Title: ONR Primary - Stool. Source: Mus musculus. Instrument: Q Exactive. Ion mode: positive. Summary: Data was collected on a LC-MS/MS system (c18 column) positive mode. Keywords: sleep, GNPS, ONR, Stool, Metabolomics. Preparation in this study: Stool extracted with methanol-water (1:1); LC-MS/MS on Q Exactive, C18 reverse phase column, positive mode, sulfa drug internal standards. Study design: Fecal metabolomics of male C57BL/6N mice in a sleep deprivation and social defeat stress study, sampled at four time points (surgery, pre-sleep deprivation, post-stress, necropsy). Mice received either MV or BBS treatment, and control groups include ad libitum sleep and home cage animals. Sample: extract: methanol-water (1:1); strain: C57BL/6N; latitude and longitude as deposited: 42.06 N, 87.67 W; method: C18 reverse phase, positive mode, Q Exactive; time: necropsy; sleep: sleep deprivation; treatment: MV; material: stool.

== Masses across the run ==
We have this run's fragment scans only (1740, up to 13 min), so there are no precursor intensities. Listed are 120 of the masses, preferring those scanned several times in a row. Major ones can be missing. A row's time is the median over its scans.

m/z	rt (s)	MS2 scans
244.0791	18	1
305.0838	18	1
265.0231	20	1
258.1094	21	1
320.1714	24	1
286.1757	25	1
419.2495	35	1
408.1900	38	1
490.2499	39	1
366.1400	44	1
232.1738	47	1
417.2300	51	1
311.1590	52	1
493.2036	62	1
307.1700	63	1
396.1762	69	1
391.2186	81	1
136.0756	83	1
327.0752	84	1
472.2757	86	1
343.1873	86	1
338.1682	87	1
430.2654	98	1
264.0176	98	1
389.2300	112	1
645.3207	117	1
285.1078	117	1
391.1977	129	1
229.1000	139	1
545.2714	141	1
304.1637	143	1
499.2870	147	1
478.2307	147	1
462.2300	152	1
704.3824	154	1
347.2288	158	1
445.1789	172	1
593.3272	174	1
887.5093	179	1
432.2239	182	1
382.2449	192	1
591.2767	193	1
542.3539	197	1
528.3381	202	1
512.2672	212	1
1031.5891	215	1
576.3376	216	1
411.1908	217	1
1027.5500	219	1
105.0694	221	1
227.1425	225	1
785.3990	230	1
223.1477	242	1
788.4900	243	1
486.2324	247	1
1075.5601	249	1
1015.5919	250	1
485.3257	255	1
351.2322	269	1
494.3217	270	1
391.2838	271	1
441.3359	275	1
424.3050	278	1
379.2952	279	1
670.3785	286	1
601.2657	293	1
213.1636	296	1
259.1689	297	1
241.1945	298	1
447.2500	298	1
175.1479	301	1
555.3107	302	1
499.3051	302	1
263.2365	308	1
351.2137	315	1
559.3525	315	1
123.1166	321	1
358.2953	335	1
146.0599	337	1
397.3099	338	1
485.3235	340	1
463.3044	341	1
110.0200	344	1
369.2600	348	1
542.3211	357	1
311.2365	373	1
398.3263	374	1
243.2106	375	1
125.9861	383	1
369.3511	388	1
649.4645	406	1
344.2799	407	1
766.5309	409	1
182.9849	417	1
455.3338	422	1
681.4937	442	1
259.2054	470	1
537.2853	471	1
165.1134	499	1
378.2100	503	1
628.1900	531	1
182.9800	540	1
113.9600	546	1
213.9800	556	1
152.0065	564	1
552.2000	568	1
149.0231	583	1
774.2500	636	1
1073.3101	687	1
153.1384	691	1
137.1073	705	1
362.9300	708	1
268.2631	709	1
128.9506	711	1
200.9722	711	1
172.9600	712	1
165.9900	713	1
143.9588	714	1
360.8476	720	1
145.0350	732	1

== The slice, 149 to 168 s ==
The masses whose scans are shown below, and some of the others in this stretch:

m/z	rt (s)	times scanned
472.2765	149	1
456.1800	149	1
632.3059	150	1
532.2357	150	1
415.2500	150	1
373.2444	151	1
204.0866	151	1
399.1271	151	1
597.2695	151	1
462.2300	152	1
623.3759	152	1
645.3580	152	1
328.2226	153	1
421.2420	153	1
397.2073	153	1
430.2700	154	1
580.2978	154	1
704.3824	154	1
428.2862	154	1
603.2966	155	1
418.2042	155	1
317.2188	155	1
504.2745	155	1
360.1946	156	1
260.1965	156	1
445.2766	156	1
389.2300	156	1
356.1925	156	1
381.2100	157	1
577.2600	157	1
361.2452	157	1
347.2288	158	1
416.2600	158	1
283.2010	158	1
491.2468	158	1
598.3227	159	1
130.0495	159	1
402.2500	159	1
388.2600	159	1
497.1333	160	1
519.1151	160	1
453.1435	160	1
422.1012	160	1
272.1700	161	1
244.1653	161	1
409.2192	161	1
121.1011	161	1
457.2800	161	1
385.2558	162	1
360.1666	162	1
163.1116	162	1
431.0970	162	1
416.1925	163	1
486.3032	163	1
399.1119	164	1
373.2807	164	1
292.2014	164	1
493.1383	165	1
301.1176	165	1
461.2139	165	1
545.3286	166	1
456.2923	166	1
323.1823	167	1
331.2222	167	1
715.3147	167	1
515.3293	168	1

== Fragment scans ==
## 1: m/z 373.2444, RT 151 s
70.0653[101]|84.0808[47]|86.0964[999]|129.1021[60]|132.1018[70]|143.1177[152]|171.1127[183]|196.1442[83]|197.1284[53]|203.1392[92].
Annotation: Ion C17H33N4O5+, likely [M+H]+ of C17H32N4O5; structure open. Estimated probability 0.96.
Peak assignments:
70.0653 = C4H8N+
84.0808 = C5H10N+
86.0964 = C5H12N+
129.1021 = C6H13N2O+
132.1018 = C6H14NO2+
143.1177 = C7H15N2O+
171.1127 = C8H15N2O2+
196.1442 = C10H18N3O+
197.1284 = C10H17N2O2+
203.1392 = C9H19N2O3+

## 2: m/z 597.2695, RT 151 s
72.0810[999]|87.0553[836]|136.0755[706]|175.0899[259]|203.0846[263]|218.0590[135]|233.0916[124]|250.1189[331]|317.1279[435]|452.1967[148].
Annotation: By mass alone: 136.0755 C8H10NO+, 87.0553 C3H7N2O+, 72.0810 C4H10N+. Commonly read as 136.0755 (tyrosine immonium), though other structures fit.

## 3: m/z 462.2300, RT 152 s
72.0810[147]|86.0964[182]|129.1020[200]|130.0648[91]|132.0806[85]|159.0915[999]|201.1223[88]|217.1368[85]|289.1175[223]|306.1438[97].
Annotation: By mass alone: 159.0915 C10H11N2+, 132.0806 C9H10N+, 130.0648 C9H8N+, 129.1020 C6H13N2O+, 86.0964 C5H12N+, 72.0810 C4H10N+. Commonly read as 159.0915 (tryptophan immonium), 86.0964 (leucine or isoleucine immonium), though other structures fit.

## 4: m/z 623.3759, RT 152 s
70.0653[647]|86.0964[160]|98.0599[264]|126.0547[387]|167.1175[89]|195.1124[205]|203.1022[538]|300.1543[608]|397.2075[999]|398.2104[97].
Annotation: Ion C30H51N6O8+, likely [M+H]+ of C30H50N6O8; structure open. Estimated probability 0.96.
Peak assignments:
70.0653 = C4H8N+
86.0964 = C5H12N+
98.0599 = C5H8NO+
126.0547 = C6H8NO2+
167.1175 = C9H15N2O+
195.1124 = C10H15N2O2+
203.1022 = C8H15N2O4+
300.1543 = C13H22N3O5+
397.2075 = C18H29N4O6+

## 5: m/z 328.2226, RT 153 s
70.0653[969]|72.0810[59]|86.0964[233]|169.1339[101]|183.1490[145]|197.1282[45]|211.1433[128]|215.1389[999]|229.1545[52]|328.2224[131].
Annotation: Ion formula C16H30N3O4+; adduct and structure open. Estimated probability 1.00.
Peak assignments:
70.0653 = C4H8N+
72.0810 = C4H10N+
86.0964 = C5H12N+
169.1339 = C9H17N2O+
183.1490 = C10H19N2O+
197.1282 = C10H17N2O2+
211.1433 = C11H19N2O2+
215.1389 = C10H19N2O3+
229.1545 = C11H21N2O3+
328.2224 = C16H30N3O4+ precursor

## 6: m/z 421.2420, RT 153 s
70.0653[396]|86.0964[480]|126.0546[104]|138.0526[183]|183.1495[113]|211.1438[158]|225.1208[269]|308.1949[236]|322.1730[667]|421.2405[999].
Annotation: Ion C19H34N4NaO5+, likely [M+Na]+ of C19H34N4O5; structure open. Estimated probability 0.89.
Candidates for C19H34N4O5 [M+Na]+, with the chance of each:
CCC(C)C(N)C(=O)NC(C)C(=O)N1CCCC1C(=O)NC(C(=O)O)C(C)C (in silico): 9%
CC(C)CC(N)C(=O)NC(C)C(=O)N1CCCC1C(=O)NC(C(=O)O)C(C)C (in silico): 5%
something else: 86%
Peak assignments:
70.0653 = C4H8N+
86.0964 = C5H12N+
126.0546 = C6H8NO2+
138.0526 = C5H9NNaO2+
183.1495 = C10H19N2O+
211.1438 = C11H19N2O2+
225.1208 = C9H18N2NaO3+
308.1949 = C14H27N3NaO3+
322.1730 = C14H25N3NaO4+
421.2405 = C19H34N4NaO5+ precursor

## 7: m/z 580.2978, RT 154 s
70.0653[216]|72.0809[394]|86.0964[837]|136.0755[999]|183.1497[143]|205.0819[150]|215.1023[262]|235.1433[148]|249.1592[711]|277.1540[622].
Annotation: Best ion formula, uncertain: C27H42N5O9+. Estimated probability 0.77.
Candidates for C27H41N5O9 [M+H]+, with the chance of each:
CCC(C)C(NC(=O)C(N)Cc1ccc(O)cc1)C(=O)NC(C(=O)NC(C)C(=O)NC(CC(=O)O)C(=O)O)C(C)C (in silico): 4%
CC(C)CC(NC(=O)C(N)Cc1ccc(O)cc1)C(=O)NC(CC(=O)O)C(=O)NC(C(=O)NC(C)C(=O)O)C(C)C (in silico): 3%
CCC(C)C(N)C(=O)NC(Cc1ccc(O)cc1)C(=O)NC(C(=O)NC(C)C(=O)NC(CC(=O)O)C(=O)O)C(C)C (in silico): 3%
CC(C)CC(NC(=O)C(N)Cc1ccc(O)cc1)C(=O)NC(C)C(=O)NC(C(=O)NC(CC(=O)O)C(=O)O)C(C)C (in silico): 3%
something else: 87%
Peak assignments:
70.0653 = C4H8N+
72.0809 = C4H10N+
86.0964 = C5H12N+
136.0755 = C8H10NO+
183.1497 = C10H19N2O+
205.0819 = C7H13N2O5+
215.1023 = C9H15N2O4+
235.1433 = C13H19N2O2+
249.1592 = C14H21N2O2+
277.1540 = C15H21N2O3+

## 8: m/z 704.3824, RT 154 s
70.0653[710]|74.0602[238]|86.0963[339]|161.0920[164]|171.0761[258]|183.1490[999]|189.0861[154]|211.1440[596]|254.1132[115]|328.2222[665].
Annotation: Best ion formula, uncertain: C30H54N7O12+. Estimated probability 0.68.
Peak assignments:
70.0653 = C4H8N+
74.0602 = C3H8NO+
86.0963 = C5H12N+
161.0920 = C6H13N2O3+
171.0761 = C7H11N2O3+
183.1490 = C10H19N2O+
189.0861 = C7H13N2O4+
211.1440 = C11H19N2O2+
254.1132 = C11H16N3O4+
328.2222 = C16H30N3O4+

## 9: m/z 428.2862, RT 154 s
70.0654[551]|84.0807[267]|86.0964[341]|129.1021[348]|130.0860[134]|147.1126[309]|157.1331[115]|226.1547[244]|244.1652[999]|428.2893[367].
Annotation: Ion C20H38N5O5+, likely [M+H]+ of C20H37N5O5; structure open. Estimated probability 0.99.
Candidates for C20H37N5O5 [M+H]+, with the chance of each:
CC(C)CC(NC(=O)C(C)N)C(=O)N1CCCC1C(=O)NC(CCCCN)C(=O)O (in silico): 4%
CCC(C)C(NC(=O)C(C)N)C(=O)N1CCCC1C(=O)NC(CCCCN)C(=O)O (in silico): 4%
CC(C)CC(N)C(=O)NC(C)C(=O)N1CCCC1C(=O)NC(CCCCN)C(=O)O (in silico): 3%
something else: 89%
Peak assignments:
70.0654 = C4H8N+
84.0807 = C5H10N+
86.0964 = C5H12N+
129.1021 = C6H13N2O+
130.0860 = C6H12NO2+
147.1126 = C6H15N2O2+
157.1331 = C8H17N2O+
226.1547 = C11H20N3O2+
244.1652 = C11H22N3O3+
428.2893 = C20H38N5O5+ precursor

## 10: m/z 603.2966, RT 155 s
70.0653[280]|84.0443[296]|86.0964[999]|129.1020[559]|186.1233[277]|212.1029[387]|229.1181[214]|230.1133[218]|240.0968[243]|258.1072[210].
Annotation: Tentative formulas, best first: C25H43N6O11+, score 0.14. By mass alone: 129.1020 C6H13N2O+, 86.0964 C5H12N+, 84.0443 C4H6NO+, 70.0653 C4H8N+. Commonly read as 86.0964 (leucine or isoleucine immonium), 84.0443 (glutamate or glutamine fragment), 70.0653 (proline immonium), though other structures fit.

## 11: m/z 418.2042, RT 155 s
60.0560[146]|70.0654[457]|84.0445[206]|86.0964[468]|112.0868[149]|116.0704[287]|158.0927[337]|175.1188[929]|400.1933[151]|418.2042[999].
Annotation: Ion C15H28N7O7+, likely [M+H]+ of C15H27N7O7; structure open. Estimated probability 0.99.
Candidates for C15H27N7O7 [M+H]+, with the chance of each:
glutaminylaspartylarginine, NC(=O)CCC(N)C(=O)NC(CC(=O)O)C(=O)NC(CCCN=C(N)N)C(=O)O: 49%
something else: 51%
Peak assignments:
70.0654 = C4H8N+
84.0445 = C4H6NO+
86.0964 = C5H12N+
112.0868 = C5H10N3+
116.0704 = C5H10NO2+
158.0927 = C6H12N3O2+
175.1188 = C6H15N4O2+
400.1933 = C15H26N7O6+
418.2042 = C15H28N7O7+ precursor

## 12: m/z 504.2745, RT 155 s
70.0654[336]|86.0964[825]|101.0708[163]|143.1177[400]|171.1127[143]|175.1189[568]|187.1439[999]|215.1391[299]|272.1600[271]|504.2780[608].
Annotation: By mass alone: 171.1127 C8H15N2O2+, 143.1177 C7H15N2O+, 101.0708 C4H9N2O+, 86.0964 C5H12N+, 70.0654 C4H8N+. Commonly read as 86.0964 (leucine or isoleucine immonium), 70.0654 (proline immonium), though other structures fit.

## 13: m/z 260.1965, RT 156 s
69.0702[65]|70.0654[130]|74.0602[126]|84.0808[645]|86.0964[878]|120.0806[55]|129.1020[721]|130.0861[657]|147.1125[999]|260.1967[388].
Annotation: Ion C12H26N3O3+, likely [M+H]+ of C12H25N3O3; structure open. Estimated probability 0.97.
Candidates for C12H25N3O3 [M+H]+, with the chance of each:
leucyllysine, CC(C)CC(N)C(=O)NC(CCCCN)C(=O)O: 13%
isoleucyl-lysine, CCC(C)C(N)C(=O)NC(CCCCN)C(=O)O: 4%
something else: 83%
Peak assignments:
69.0702 = C5H9+
70.0654 = C4H8N+
74.0602 = C3H8NO+
84.0808 = C5H10N+
86.0964 = C5H12N+
120.0806 = C8H10N+
129.1020 = C6H13N2O+
130.0861 = C6H12NO2+
147.1125 = C6H15N2O2+
260.1967 = C12H26N3O3+ precursor

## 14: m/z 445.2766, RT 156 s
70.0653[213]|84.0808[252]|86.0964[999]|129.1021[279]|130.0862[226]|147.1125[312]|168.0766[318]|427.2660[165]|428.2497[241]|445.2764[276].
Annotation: C19H37N6O6+ fits the precursor's mass; [M+H]+ of C19H36N6O6. Structure not assigned.
Peak assignments:
70.0653 = C4H8N+
84.0808 = C5H10N+
86.0964 = C5H12N+
129.1021 = C6H13N2O+
130.0862 = C6H12NO2+
147.1125 = C6H15N2O2+
168.0766 = C7H10N3O2+
427.2660 = C19H35N6O5+
428.2497 = C19H34N5O6+
445.2764 = C19H37N6O6+ precursor

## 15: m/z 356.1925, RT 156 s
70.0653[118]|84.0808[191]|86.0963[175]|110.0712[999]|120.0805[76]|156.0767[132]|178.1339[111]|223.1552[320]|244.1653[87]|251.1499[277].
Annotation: Ion C15H26N5O5+, likely [M+H]+ of C15H25N5O5; structure open. Estimated probability 0.95. Likely class: Polypeptides.
Peak assignments:
70.0653 = C4H8N+
84.0808 = C5H10N+
86.0963 = C5H12N+
110.0712 = C5H8N3+
120.0805 = C8H10N+
156.0767 = C6H10N3O2+
178.1339 = C10H16N3+
223.1552 = C11H19N4O+
244.1653 = C11H22N3O3+
251.1499 = C12H19N4O2+

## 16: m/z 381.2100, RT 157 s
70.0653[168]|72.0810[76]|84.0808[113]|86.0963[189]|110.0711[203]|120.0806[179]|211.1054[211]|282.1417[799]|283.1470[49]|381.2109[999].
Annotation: Ion C16H30N4NaO5+, likely [M+Na]+ of C16H30N4O5; structure open. Estimated probability 0.96.
Peak assignments:
70.0653 = C4H8N+
72.0810 = C4H10N+
84.0808 = C5H10N+
86.0963 = C5H12N+
110.0711 = C5H8N3+
120.0806 = C8H10N+
211.1054 = C8H16N2NaO3+
282.1417 = C11H21N3NaO4+
381.2109 = C16H30N4NaO5+ precursor

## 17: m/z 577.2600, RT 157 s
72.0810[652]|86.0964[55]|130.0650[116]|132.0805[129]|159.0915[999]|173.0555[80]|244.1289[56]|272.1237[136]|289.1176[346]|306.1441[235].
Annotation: Best ion formula, uncertain: C26H37N6O9+. Estimated probability 0.51.
Peak assignments:
72.0810 = C4H10N+
86.0964 = C5H12N+
130.0650 = C9H8N+
132.0805 = C9H10N+
159.0915 = C10H11N2+
173.0555 = C6H9N2O4+
244.1289 = C10H18N3O4+
272.1237 = C11H18N3O5+
289.1176 = C15H17N2O4+
306.1441 = C15H20N3O4+

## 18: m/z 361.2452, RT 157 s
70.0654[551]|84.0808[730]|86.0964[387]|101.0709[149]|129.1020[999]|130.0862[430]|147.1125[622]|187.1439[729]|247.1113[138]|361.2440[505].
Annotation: Ion C16H33N4O5+, likely [M+H]+ of C16H32N4O5; structure open. Estimated probability 0.97. Likely class: Polypeptides.
Candidates for C16H32N4O5 [M+H]+, with the chance of each:
threonylisoleucyllysine, CCC(C)C(NC(=O)C(N)C(C)O)C(=O)NC(CCCCN)C(=O)O: 18%
threonylleucyllysine, CC(C)CC(NC(=O)C(N)C(C)O)C(=O)NC(CCCCN)C(=O)O: 5%
something else: 77%
Peak assignments:
70.0654 = C4H8N+
84.0808 = C5H10N+
86.0964 = C5H12N+
101.0709 = C4H9N2O+
129.1020 = C6H13N2O+
130.0862 = C6H12NO2+
147.1125 = C6H15N2O2+
187.1439 = C9H19N2O2+
361.2440 = C16H33N4O5+ precursor

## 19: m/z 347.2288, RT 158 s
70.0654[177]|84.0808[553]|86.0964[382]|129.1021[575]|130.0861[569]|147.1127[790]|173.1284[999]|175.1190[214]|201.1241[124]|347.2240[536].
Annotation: Tentative formulas, best first: C15H31N4O5+, score 0.71. The first would be C15H30N4O5 as [M+H]+. Under C15H31N4O5+: assigned ions: 201.1241 C9H17N2O3+, 175.1190 C6H15N4O2+, 173.1284 C8H17N2O2+, 147.1127 C6H15N2O2+, 130.0861 C6H12NO2+, 129.1021 C6H13N2O+, 86.0964 C5H12N+, 84.0808 C5H10N+, 70.0654 C4H8N+.

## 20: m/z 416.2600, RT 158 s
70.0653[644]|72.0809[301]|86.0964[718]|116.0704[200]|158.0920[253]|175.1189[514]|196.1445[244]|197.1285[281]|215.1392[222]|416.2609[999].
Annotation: Best ion formula, uncertain: C17H34N7O5+. Estimated probability 0.66.
Peak assignments:
70.0653 = C4H8N+
72.0809 = C4H10N+
86.0964 = C5H12N+
116.0704 = C5H10NO2+
158.0920 = C6H12N3O2+
175.1189 = C6H15N4O2+
196.1445 = C10H18N3O+
197.1285 = C10H17N2O2+
215.1392 = C10H19N2O3+
416.2609 = C17H34N7O5+ precursor

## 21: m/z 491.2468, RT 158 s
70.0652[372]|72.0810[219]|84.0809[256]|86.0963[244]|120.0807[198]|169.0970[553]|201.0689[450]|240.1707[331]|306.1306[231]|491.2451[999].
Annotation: By mass alone: 169.0970 C8H13N2O2+, 120.0807 C8H10N+, 86.0963 C5H12N+, 84.0809 C5H10N+, 72.0810 C4H10N+, 70.0652 C4H8N+. Commonly read as 120.0807 (phenylalanine immonium), 86.0963 (leucine or isoleucine immonium), 84.0809 (lysine or pipecolate immonium), though other structures fit.

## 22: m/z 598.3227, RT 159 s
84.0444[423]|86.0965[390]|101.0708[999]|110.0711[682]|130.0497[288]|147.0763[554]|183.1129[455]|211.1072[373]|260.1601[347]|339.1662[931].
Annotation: Tentative formulas, best first: C31H44N5O7+, score 0.11. By mass alone: 147.0763 C5H11N2O3+, 130.0497 C5H8NO3+, 110.0711 C5H8N3+, 101.0708 C4H9N2O+, 86.0965 C5H12N+, 84.0444 C4H6NO+. Commonly read as 110.0711 (histidine immonium), 86.0965 (leucine or isoleucine immonium), 84.0444 (glutamate or glutamine fragment), though other structures fit.

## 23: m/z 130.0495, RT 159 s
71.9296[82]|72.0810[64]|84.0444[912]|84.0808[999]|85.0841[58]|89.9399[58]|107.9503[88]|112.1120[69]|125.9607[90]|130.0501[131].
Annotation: [M+H]+ of C5H7NO3; best candidate, uncertain: Pyroglutamic acid, O=C1CCC(C(=O)O)N1.

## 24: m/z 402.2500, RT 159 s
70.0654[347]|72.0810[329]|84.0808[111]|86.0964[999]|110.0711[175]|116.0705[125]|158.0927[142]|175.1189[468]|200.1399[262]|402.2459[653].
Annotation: Tentative formulas, best first: C21H32N5O3+, score 0.80. The first would be C21H31N5O3 as [M+H]+. Under C21H32N5O3+: fragment formulas: 200.1399 C9H18N3O2+, 175.1189 C6H15N4O2+, 158.0927 C6H12N3O2+, 116.0705 C5H10NO2+, 110.0711 C5H8N3+, 86.0964 C5H12N+, 84.0808 C5H10N+, 72.0810 C4H10N+, 70.0654 C4H8N+.

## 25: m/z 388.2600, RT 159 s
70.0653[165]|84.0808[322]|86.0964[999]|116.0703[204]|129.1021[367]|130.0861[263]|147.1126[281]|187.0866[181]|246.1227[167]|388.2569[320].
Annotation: By mass alone: 147.1126 C6H15N2O2+, 130.0861 C6H12NO2+, 129.1021 C6H13N2O+, 116.0703 C5H10NO2+, 86.0964 C5H12N+, 84.0808 C5H10N+, 70.0653 C4H8N+. Commonly read as 86.0964 (leucine or isoleucine immonium), 84.0808 (lysine or pipecolate immonium), 70.0653 (proline immonium), though other structures fit.

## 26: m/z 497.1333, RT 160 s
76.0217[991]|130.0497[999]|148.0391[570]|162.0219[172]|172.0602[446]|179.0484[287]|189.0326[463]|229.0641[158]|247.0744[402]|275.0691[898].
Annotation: Ion C20H25N4O9S+, likely [M+H]+ of C20H24N4O9S; structure open. Estimated probability 0.80. Likely class: Carboxylic acids and derivatives.
Peak assignments:
76.0217 = C2H6NS+
130.0497 = C5H8NO3+
148.0391 = C8H6NO2+
162.0219 = C5H8NO3S+
172.0602 = C7H10NO4+

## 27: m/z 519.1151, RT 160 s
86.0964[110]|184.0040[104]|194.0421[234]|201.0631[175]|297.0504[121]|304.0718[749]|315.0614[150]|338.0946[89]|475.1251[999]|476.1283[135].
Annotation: Elutes with scan 26, and the two masses fit one molecule, C20H24N4O9S, as [M+H]+ there and [M+Na]+ here. So this ion is probably C20H24N4NaO9S+.
Peak assignments:
86.0964 = C5H12N+
184.0040 = C5H7NNaO3S+
194.0421 = C7H9NNaO4+
201.0631 = C9H10N2NaO2+
475.1251 = C19H24N4NaO7S+

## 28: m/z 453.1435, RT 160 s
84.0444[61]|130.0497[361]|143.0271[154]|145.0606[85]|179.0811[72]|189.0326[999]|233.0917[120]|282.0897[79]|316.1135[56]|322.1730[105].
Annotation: Ion C19H25N4O7S+, likely [M+H]+ of C19H24N4O7S; structure open. Estimated probability 0.73.
Candidates for C19H24N4O7S [M+H]+, with the chance of each:
CC(=O)NC(CCC(=O)NC(CSC=Nc1ccccc1)C(=O)NCC(=O)O)C(=O)O (in silico): 18%
something else: 82%
Peak assignments:
84.0444 = C4H6NO+
130.0497 = C5H8NO3+
143.0271 = C5H7N2OS+
145.0606 = C5H9N2O3+
179.0811 = C9H11N2O2+
233.0917 = C12H13N2O3+
282.0897 = C12H16N3O3S+
316.1135 = C12H18N3O7+

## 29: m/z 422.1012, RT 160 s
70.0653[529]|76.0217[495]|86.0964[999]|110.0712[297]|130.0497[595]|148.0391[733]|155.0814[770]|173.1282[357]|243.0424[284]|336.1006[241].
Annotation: Tentative formulas, best first: C18H20N3O7S+, score 0.72. The first would be C18H19N3O7S as [M+H]+. Under C18H20N3O7S+: fragments: 336.1006 C15H18N3O4S+, 155.0814 C7H11N2O2+, 148.0391 C8H6NO2+, 130.0497 C5H8NO3+, 110.0712 C5H8N3+, 86.0964 C5H12N+, 76.0217 C2H6NS+, 70.0653 C4H8N+. Mass differences fit C3H2O3 to 336.1006.

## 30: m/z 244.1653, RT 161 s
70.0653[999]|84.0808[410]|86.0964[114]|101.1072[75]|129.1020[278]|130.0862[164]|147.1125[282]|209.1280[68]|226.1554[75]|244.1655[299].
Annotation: Ion formula C11H22N3O3+; adduct and structure open. Estimated probability 1.00. Likely class: Carboxylic acids and derivatives.
Peak assignments:
70.0653 = C4H8N+
84.0808 = C5H10N+
86.0964 = C5H12N+
101.1072 = C5H13N2+
129.1020 = C6H13N2O+
130.0862 = C6H12NO2+
147.1125 = C6H15N2O2+
209.1280 = C11H17N2O2+
226.1554 = C11H20N3O2+
244.1655 = C11H22N3O3+ precursor

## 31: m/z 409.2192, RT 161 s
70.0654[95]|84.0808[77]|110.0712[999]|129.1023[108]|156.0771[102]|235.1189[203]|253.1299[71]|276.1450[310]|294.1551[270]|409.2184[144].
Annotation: Ion C18H29N6O5+, likely [M+H]+ of C18H28N6O5; structure open. Estimated probability 0.75.
Candidates for C18H28N6O5 [M+H]+, with the chance of each:
CC(C)C(NC(=O)CN)C(=O)NC(Cc1cnc[nH]1)C(=O)N1CCCC1C(=O)O (in silico): 6%
NCCCCC(NC=O)C(=O)NC(Cc1cnc[nH]1)C(=O)N1CCCC1C(=O)O (in silico): 3%
CCC(NC(=O)C(C)N)C(=O)NC(Cc1cnc[nH]1)C(=O)N1CCCC1C(=O)O (in silico): 3%
something else: 88%
Peak assignments:
70.0654 = C4H8N+
84.0808 = C5H10N+
110.0712 = C5H8N3+
129.1023 = C6H13N2O+
156.0771 = C6H10N3O2+
235.1189 = C11H15N4O2+
253.1299 = C11H17N4O3+
276.1450 = C13H18N5O2+
294.1551 = C13H20N5O3+
409.2184 = C18H29N6O5+ precursor

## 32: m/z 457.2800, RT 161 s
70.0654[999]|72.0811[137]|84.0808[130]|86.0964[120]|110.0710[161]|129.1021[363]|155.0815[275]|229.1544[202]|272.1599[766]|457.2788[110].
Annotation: Ion C25H37N4O4+, likely [M+H]+ of C25H36N4O4; structure open. Estimated probability 0.71.
Peak assignments:
70.0654 = C4H8N+
72.0811 = C4H10N+
84.0808 = C5H10N+
86.0964 = C5H12N+
110.0710 = C5H8N3+
129.1021 = C6H13N2O+
155.0815 = C7H11N2O2+
229.1544 = C11H21N2O3+
272.1599 = C12H22N3O4+
457.2788 = C25H37N4O4+ precursor

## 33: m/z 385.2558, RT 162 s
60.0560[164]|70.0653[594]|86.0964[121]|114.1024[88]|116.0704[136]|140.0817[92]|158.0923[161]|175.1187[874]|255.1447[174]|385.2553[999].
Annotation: [M+H]+ of C17H32N6O4; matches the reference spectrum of CCC(C)C(N)C(=O)N1CCCC1C(=O)NC(CCCN=C(N)N)C(=O)O. A positional isomer or stereoisomer could give the same spectrum.
Peak assignments:
70.0653 = C4H8N+
86.0964 = C5H12N+
114.1024 = C5H12N3+
116.0704 = C5H10NO2+
140.0817 = C6H10N3O+
158.0923 = C6H12N3O2+
175.1187 = C6H15N4O2+
255.1447 = C11H19N4O3+
385.2553 = C17H33N6O4+ precursor

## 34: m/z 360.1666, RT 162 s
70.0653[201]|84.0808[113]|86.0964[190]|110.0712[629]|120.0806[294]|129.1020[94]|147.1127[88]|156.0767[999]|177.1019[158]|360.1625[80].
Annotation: Best ion formula, uncertain: C17H22N5O4+. Estimated probability 0.63.
Candidates for C17H21N5O4 [M+H]+, with the chance of each:
NCC(=O)NC(Cc1ccccc1)C(=O)NC(Cc1cnc[nH]1)C(=O)O: 16%
CC(=O)Nc1ccc(CC(N)C(=O)NC(Cc2cnc[nH]2)C(=O)O)cc1 (in silico): 9%
NC(Cc1ccccc1)C(=O)NCC(=O)NC(Cc1cnc[nH]1)C(=O)O: 7%
something else: 68%
Peak assignments:
70.0653 = C4H8N+
84.0808 = C5H10N+
86.0964 = C5H12N+
110.0712 = C5H8N3+
120.0806 = C8H10N+
129.1020 = C6H13N2O+
147.1127 = C6H15N2O2+
156.0767 = C6H10N3O2+
177.1019 = C10H13N2O+
360.1625 = C17H22N5O4+ precursor

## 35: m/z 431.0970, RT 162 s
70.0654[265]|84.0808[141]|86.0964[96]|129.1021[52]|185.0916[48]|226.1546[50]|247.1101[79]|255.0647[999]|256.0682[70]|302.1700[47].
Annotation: Mass differences fit C6H8O6 to 255.0647. By mass alone: 129.1021 C6H13N2O+, 86.0964 C5H12N+, 84.0808 C5H10N+, 70.0654 C4H8N+. Commonly read as 70.0654 (proline immonium), though other structures fit.

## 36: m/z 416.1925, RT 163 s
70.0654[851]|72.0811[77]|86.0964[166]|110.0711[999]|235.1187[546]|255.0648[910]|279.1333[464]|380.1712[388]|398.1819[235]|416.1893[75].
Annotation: Likely NC(Cc1cnc[nH]1)C(=O)N1CCCC1C(=O)NC(Cc1ccc(O)cc1)C(=O)O or a close isomer (C20H25N5O5, [M+H]+). Estimated probability 0.73.
Peak assignments:
70.0654 = C4H8N+
72.0811 = C4H10N+
86.0964 = C5H12N+
110.0711 = C5H8N3+
235.1187 = C11H15N4O2+
255.0648 = C15H11O4+
279.1333 = C14H19N2O4+
380.1712 = C20H22N5O3+
398.1819 = C20H24N5O4+
416.1893 = C20H26N5O5+ precursor

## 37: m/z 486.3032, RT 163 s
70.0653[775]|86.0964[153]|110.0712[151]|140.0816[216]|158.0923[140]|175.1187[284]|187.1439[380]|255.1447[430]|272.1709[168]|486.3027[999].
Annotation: Ion C21H40N7O6+, likely [M+H]+ of C21H39N7O6; structure open. Estimated probability 0.97.
Peak assignments:
70.0653 = C4H8N+
86.0964 = C5H12N+
110.0712 = C5H8N3+
140.0816 = C6H10N3O+
158.0923 = C6H12N3O2+
175.1187 = C6H15N4O2+
187.1439 = C9H19N2O2+
255.1447 = C11H19N4O3+
272.1709 = C11H22N5O3+
486.3027 = C21H40N7O6+ precursor

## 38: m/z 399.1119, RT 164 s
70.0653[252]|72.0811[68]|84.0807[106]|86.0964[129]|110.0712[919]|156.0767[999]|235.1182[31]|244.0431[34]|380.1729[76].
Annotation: Tentative formulas, best first: C19H19N4O4S+, score 0.50. By mass alone: 156.0767 C6H10N3O2+, 110.0712 C5H8N3+, 86.0964 C5H12N+, 84.0807 C5H10N+, 72.0811 C4H10N+, 70.0653 C4H8N+. Commonly read as 110.0712 (histidine immonium), 70.0653 (proline immonium), though other structures fit.

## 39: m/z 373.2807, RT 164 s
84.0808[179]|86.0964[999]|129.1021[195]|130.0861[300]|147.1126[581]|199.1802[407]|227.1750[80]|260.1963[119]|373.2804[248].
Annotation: [M+H]+, C18H36N4O4, CCC(C)C(N)C(=O)NC(C(=O)NC(CCCCN)C(=O)O)C(C)CC, isoleucylisoleucyllysine [level 2] A positional isomer or stereoisomer could give the same spectrum.
Peak assignments:
84.0808 = C5H10N+
86.0964 = C5H12N+
129.1021 = C6H13N2O+
130.0861 = C6H12NO2+
147.1126 = C6H15N2O2+
199.1802 = C11H23N2O+
227.1750 = C12H23N2O2+
260.1963 = C12H26N3O3+
373.2804 = C18H37N4O4+ precursor

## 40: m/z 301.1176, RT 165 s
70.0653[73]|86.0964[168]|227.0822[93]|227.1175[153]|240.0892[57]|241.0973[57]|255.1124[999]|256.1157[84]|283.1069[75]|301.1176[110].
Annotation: Ion C16H17N2O4+, likely [M+H]+ of C16H16N2O4; structure open. Estimated probability 0.89.
Peak assignments:
70.0653 = C4H8N+
227.0822 = C13H11N2O2+
227.1175 = C14H15N2O+
241.0973 = C14H13N2O2+
255.1124 = C15H15N2O2+
283.1069 = C16H15N2O3+
301.1176 = C16H17N2O4+ precursor

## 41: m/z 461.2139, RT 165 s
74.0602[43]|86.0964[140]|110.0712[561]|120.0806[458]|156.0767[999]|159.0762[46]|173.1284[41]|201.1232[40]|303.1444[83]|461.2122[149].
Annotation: Ion C21H29N6O6+, likely [M+H]+ of C21H28N6O6; structure open. Estimated probability 0.99.
Candidates for C21H28N6O6 [M+H]+, with the chance of each:
CC(O)C(N)C(=O)NCC(=O)NC(Cc1ccccc1)C(=O)NC(Cc1cnc[nH]1)C(=O)O (in silico): 20%
something else: 80%
Peak assignments:
74.0602 = C3H8NO+
86.0964 = C5H12N+
110.0712 = C5H8N3+
120.0806 = C8H10N+
156.0767 = C6H10N3O2+
159.0762 = C6H11N2O3+
173.1284 = C8H17N2O2+
303.1444 = C15H19N4O3+
461.2122 = C21H29N6O6+ precursor

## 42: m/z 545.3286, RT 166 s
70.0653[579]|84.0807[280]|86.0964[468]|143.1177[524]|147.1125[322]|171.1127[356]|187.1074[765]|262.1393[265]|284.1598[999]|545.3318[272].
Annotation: Best ion formula, uncertain: C24H45N6O8+. Estimated probability 0.69.
Peak assignments:
70.0653 = C4H8N+
84.0807 = C5H10N+
86.0964 = C5H12N+
143.1177 = C7H15N2O+
147.1125 = C6H15N2O2+
171.1127 = C8H15N2O2+
187.1074 = C8H15N2O3+
262.1393 = C10H20N3O5+
284.1598 = C13H22N3O4+
545.3318 = C24H45N6O8+ precursor

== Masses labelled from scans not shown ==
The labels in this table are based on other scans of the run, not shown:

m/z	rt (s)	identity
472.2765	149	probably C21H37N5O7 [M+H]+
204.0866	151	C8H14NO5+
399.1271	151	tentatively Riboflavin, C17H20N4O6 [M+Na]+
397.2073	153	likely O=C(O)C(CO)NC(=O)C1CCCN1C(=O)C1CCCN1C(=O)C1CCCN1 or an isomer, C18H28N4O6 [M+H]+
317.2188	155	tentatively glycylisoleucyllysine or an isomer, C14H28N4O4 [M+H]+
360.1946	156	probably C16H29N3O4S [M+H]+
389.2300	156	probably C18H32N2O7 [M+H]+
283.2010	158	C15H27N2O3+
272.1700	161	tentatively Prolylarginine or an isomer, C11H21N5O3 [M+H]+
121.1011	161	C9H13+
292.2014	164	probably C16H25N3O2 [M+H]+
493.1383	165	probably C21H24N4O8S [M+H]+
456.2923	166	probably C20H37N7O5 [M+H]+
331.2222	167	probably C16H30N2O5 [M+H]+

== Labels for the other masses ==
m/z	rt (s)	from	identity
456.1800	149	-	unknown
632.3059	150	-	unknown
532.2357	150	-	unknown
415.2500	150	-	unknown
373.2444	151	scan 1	probably C17H32N4O5 [M+H]+
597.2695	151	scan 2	unknown
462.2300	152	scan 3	unknown
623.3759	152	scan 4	probably C30H50N6O8 [M+H]+
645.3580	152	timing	probably [M+Na]+ of the molecule that gives 623.3759 (C30H50N6O8)
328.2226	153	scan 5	C16H30N3O4+
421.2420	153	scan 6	probably C19H34N4O5 [M+Na]+
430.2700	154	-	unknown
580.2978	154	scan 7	tentatively C27H42N5O9+
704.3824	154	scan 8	tentatively C30H54N7O12+
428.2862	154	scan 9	probably C20H37N5O5 [M+H]+
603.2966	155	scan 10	unknown
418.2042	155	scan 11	probably C15H27N7O7 [M+H]+
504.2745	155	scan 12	unknown
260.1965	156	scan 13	probably C12H25N3O3 [M+H]+
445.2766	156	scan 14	probably C19H36N6O6 [M+H]+
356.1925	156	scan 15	probably C15H25N5O5 [M+H]+
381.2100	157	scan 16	probably C16H30N4O5 [M+Na]+
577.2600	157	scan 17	tentatively C26H37N6O9+
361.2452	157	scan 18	probably C16H32N4O5 [M+H]+
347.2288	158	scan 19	unknown
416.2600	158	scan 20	tentatively C17H34N7O5+
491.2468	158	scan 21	unknown
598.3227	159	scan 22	unknown
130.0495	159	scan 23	tentatively Pyroglutamic acid, C5H7NO3 [M+H]+
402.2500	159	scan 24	unknown
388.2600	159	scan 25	unknown
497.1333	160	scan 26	probably C20H24N4O9S [M+H]+
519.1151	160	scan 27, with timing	probably [M+Na]+ of the molecule that gives 497.1333 (C20H24N4O9S)
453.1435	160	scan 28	probably C19H24N4O7S [M+H]+
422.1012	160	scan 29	unknown
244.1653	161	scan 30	C11H22N3O3+
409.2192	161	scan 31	probably C18H28N6O5 [M+H]+
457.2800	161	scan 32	probably C25H36N4O4 [M+H]+
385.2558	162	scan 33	putatively CCC(C)C(N)C(=O)N1CCCC1C(=O)NC(CCCN=C(N)N)C(=O)O or an isomer, C17H32N6O4 [M+H]+
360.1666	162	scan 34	tentatively C17H22N5O4+
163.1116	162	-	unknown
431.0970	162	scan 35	unknown
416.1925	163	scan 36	likely NC(Cc1cnc[nH]1)C(=O)N1CCCC1C(=O)NC(Cc1ccc(O)cc1)C(=O)O or an isomer, C20H25N5O5 [M+H]+
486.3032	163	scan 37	probably C21H39N7O6 [M+H]+
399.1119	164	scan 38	unknown
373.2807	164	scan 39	putatively isoleucylisoleucyllysine or an isomer, C18H36N4O4 [M+H]+
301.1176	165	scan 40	probably C16H16N2O4 [M+H]+
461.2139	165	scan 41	probably C21H28N6O6 [M+H]+
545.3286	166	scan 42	tentatively C24H45N6O8+
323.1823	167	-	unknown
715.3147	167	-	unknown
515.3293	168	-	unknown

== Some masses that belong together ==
- At 152 s, 2 masses probably come from one molecule, C30H50N6O8: 623.3759 [M+H]+ and 645.3580 [M+Na]+.
- At 160 s, 2 masses probably come from one molecule, C20H24N4O9S: 497.1333 [M+H]+ and 519.1151 [M+Na]+.